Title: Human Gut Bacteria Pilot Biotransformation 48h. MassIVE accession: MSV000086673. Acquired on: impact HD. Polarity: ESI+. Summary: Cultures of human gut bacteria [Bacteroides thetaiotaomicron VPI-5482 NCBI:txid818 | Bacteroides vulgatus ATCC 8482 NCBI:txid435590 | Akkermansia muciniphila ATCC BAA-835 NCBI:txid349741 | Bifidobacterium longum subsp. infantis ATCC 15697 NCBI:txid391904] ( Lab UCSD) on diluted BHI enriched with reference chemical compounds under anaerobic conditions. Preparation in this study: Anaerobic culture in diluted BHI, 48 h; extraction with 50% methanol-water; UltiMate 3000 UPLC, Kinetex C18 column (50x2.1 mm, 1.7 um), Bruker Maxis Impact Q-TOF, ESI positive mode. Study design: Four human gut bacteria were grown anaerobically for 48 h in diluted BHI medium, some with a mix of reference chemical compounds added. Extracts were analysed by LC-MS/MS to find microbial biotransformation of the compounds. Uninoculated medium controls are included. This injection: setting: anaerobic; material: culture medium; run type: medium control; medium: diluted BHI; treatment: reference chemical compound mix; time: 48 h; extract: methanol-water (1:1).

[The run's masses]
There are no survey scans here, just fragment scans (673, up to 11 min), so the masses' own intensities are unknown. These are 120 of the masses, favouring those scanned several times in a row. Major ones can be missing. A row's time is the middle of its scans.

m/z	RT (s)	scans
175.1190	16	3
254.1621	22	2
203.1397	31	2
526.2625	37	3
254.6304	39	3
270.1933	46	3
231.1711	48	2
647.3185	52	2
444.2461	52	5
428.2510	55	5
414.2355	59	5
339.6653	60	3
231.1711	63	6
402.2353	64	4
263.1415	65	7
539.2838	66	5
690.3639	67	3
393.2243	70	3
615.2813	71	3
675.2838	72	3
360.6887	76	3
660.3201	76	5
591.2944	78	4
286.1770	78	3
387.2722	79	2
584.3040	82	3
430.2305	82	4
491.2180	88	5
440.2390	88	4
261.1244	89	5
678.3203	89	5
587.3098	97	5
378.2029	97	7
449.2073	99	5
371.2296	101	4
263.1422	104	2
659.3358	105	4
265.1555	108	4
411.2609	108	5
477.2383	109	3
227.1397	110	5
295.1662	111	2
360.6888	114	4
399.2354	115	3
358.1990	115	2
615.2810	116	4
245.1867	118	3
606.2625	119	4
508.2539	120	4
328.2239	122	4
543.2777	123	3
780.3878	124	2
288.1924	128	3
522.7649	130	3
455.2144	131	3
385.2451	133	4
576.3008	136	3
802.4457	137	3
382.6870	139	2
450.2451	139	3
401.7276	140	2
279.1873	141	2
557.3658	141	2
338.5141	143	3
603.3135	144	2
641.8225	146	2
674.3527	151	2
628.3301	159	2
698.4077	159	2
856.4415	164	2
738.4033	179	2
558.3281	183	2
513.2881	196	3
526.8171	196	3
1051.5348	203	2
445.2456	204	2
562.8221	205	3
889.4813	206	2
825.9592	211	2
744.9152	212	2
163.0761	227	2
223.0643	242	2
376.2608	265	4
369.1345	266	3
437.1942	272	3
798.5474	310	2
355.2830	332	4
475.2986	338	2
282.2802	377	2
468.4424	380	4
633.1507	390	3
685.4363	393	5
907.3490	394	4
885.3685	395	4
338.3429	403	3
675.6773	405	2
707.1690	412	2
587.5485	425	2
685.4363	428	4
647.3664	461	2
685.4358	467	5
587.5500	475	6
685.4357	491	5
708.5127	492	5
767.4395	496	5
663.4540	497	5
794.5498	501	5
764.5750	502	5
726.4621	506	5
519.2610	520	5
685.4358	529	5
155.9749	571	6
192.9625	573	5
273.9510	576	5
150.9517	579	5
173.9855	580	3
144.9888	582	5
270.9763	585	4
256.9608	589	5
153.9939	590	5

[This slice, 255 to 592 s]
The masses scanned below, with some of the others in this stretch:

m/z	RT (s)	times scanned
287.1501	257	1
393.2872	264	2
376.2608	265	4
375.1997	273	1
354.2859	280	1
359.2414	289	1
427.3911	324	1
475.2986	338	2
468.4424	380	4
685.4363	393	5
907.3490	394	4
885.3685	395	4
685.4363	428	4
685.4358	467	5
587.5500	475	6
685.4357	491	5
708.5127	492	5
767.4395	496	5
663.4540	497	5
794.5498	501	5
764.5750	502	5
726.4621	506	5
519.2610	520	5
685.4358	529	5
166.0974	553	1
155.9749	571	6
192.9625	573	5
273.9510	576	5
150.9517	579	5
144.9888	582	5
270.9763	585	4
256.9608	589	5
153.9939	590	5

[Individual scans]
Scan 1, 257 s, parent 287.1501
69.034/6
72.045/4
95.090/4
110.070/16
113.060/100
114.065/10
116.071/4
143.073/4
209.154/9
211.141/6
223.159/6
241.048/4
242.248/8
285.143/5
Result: Tentative composition C14H23O6+. The call may need more than this one scan. Confidence 0.71.
Ranked candidates for C14H22O6 [M+H]+: C=C(C)C(=O)OCCOCCOCCOC(=O)C(=C)C 0.38 | none of these 0.62

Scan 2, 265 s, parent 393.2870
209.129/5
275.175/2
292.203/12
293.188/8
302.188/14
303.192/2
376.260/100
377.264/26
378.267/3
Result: Neutral losses: NH3 to 376.260. Tentatively CC(C)(C)C(=O)Nc1cc(NC(=O)C(C)(C)C)cc(NC(=O)C(C)(C)C)c1 (C21H33N3O3, [M+NH4]+). Confidence 0.67. Likely class: Benzene and substituted derivatives.
Ranked candidates for C21H33N3O3 [M+NH4]+: CC(C)(C)C(=O)Nc1cc(NC(=O)C(C)(C)C)cc(NC(=O)C(C)(C)C)c1 0.67 | N-[3,5-bis(2-methylbutanoylamino)phenyl]-2-methylbutanamide, CCC(C)C(=O)Nc1cc(NC(=O)C(C)CC)cc(NC(=O)C(C)CC)c1 0.05 | none of these 0.28

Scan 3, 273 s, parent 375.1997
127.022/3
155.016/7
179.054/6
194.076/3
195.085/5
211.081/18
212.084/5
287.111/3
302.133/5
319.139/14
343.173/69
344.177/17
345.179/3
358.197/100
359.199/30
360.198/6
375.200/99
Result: Neutral losses: CH4O to 343.173. Tentative composition C22H31O3S+. Confidence 0.67.
Ranked candidates for C22H30O3S [M+H]+: Cc1cc(S(=O)c2cc(C)c(O)c(C(C)(C)C)c2)cc(C(C)(C)C)c1O 0.24 | Cc1cc(O)c(C(C)(C)C)cc1S(=O)c1cc(C(C)(C)C)c(O)cc1C 0.23 | Cc1cc(O)cc(C(C)(C)C)c1S(=O)c1c(C)cc(O)cc1C(C)(C)C 0.04 | none of these 0.49

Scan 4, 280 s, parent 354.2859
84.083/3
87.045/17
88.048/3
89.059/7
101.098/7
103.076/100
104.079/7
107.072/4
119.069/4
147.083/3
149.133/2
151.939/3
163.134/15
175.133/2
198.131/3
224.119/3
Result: Ion C17H40NO6+, likely [M+NH4]+ of C17H36O6; structure open. Confidence 0.70. Likely class: Organooxygen compounds.
Ranked candidates for C17H36O6 [M+NH4]+: CCCCOCCOCCOCOCCOCCOCCCC 0.45 | CC(C)COCCOCCOCOCCOCCOCC(C)C 0.03 | none of these 0.52

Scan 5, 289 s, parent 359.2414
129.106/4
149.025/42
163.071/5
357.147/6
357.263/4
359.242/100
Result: Tentative composition C17H36NaO6+. Another ion of the same compound would help confirm this.

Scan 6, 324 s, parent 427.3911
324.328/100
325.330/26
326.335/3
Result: [M+H]+ of C25H50N2O3; a weak lead is carboxymethyl-dimethyl-[3-(octadecanoylamino)propyl]azanium, CCCCCCCCCCCCCCCCCC(=O)NCCC[N+](C)(C)CC(=O)[O-] or something close to it. Confidence 0.69.

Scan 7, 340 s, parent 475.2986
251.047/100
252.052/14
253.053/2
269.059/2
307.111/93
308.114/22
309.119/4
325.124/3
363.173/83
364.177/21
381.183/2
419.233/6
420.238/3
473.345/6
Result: Assigned ions: 363.173 C20H28O4P+, 307.111 C16H20O4P+, 251.047 C12H12O4P+. Ion C28H44O4P+, likely [M+H]+ of C28H43O4P; structure open. Confidence 0.90. Likely class: Organic phosphoric acids and derivatives.

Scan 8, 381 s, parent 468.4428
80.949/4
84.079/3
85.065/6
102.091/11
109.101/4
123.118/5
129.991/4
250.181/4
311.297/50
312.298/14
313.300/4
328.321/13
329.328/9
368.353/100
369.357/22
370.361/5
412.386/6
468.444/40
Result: [M+H]+ of C29H57NO3; a weak lead is CCCCCCCCCCCCCCCCCC(=O)OCCN1C(C)(C)CC(O)CC1(C)C or something close to it. Confidence 0.62. Likely class: Fatty Acyls.

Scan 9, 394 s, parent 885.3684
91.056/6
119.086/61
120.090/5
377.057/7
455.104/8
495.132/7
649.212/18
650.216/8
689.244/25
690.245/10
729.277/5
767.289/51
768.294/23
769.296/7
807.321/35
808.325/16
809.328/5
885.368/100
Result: Neutral losses: C6H6 to 807.321. Tentatively CC(C)(c1ccccc1)c1ccc(OP2(=O)OCC3(CO2)COP(=O)(Oc2ccc(C(C)(C)c4ccccc4)cc2C(C)(C)c2ccccc2)OC3)c(C(C)(C)c2ccccc2)c1 (C53H58O8P2, [M+H]+). Confidence 0.55.
Ranked candidates for C53H58O8P2 [M+H]+: CC(C)(c1ccccc1)c1ccc(OP2(=O)OCC3(CO2)COP(=O)(Oc2ccc(C(C)(C)c4ccccc4)cc2C(C)(C)c2ccccc2)OC3)c(C(C)(C)c2ccccc2)c1 0.55 | none of these 0.45

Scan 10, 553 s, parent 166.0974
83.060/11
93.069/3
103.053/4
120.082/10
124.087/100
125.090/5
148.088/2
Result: Neutral losses: C2H2O to 124.087. Ion C8H12N3O+, likely [M+H]+ of C8H11N3O; structure open. Confidence 0.85.

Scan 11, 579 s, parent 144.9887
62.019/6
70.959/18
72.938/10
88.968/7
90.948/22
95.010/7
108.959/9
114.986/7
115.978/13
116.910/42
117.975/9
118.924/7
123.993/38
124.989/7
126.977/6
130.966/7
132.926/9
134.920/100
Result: Likely inorganic or metal-containing ion. Confidence 0.80.

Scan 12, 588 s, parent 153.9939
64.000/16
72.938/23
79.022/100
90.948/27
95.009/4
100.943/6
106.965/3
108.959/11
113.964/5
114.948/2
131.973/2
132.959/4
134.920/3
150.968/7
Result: Likely inorganic or metal-containing ion. Confidence 0.80.

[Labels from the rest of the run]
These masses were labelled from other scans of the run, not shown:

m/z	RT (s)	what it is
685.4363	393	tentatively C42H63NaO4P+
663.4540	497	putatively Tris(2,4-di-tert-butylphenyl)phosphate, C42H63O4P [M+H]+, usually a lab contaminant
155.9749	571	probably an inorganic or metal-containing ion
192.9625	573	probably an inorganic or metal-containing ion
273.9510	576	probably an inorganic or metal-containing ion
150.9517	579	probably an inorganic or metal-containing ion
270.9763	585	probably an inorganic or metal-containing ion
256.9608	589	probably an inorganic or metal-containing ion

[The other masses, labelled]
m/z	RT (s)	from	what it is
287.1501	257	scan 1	tentatively C14H23O6+
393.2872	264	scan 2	tentatively CC(C)(C)C(=O)Nc1cc(NC(=O)C(C)(C)C)cc(NC(=O)C(C)(C)C)c1, C21H33N3O3 [M+NH4]+, usually a lab contaminant
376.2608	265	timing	probably [M+H]+ of the molecule that gives 393.2872 (C21H33N3O3), usually a lab contaminant
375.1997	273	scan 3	tentatively C22H31O3S+
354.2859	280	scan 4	probably C17H36O6 [M+NH4]+
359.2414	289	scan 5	tentatively C17H36NaO6+
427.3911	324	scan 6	tentatively carboxymethyl-dimethyl-[3-(octadecanoylamino)propyl]azanium or an isomer, C25H50N2O3 [M+H]+, usually a lab contaminant
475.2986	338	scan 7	probably C28H43O4P [M+H]+
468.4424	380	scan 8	tentatively CCCCCCCCCCCCCCCCCC(=O)OCCN1C(C)(C)CC(O)CC1(C)C or an isomer, C29H57NO3 [M+H]+, usually a lab contaminant
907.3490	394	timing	probably [M+Na]+ of the molecule that gives 885.3685 (C53H58O8P2), usually a lab contaminant
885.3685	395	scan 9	tentatively CC(C)(c1ccccc1)c1ccc(OP2(=O)OCC3(CO2)COP(=O)(Oc2ccc(C(C)(C)c4ccccc4)cc2C(C)(C)c2ccccc2)OC3)c(C(C)(C)c2ccccc2)c1, C53H58O8P2 [M+H]+, usually a lab contaminant
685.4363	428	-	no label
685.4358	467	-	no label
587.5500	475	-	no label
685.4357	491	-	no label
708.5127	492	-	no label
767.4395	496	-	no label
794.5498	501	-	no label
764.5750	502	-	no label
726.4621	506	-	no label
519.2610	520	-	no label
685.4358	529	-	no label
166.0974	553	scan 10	probably C8H11N3O [M+H]+
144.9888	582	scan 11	probably an inorganic or metal-containing ion
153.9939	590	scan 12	probably an inorganic or metal-containing ion

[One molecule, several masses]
- At 264 s, 2 masses probably come from one molecule, tentatively CC(C)(C)C(=O)Nc1cc(NC(=O)C(C)(C)C)cc(NC(=O)C(C)(C)C)c1 (C21H33N3O3), usually a lab contaminant: 393.2872 [M+NH4]+ and 376.2608 [M+H]+.
- At 395 s, 2 masses probably come from one molecule, tentatively CC(C)(c1ccccc1)c1ccc(OP2(=O)OCC3(CO2)COP(=O)(Oc2ccc(C(C)(C)c4ccccc4)cc2C(C)(C)c2ccccc2)OC3)c(C(C)(C)c2ccccc2)c1 (C53H58O8P2), usually a lab contaminant: 885.3685 [M+H]+ and 907.3490 [M+Na]+.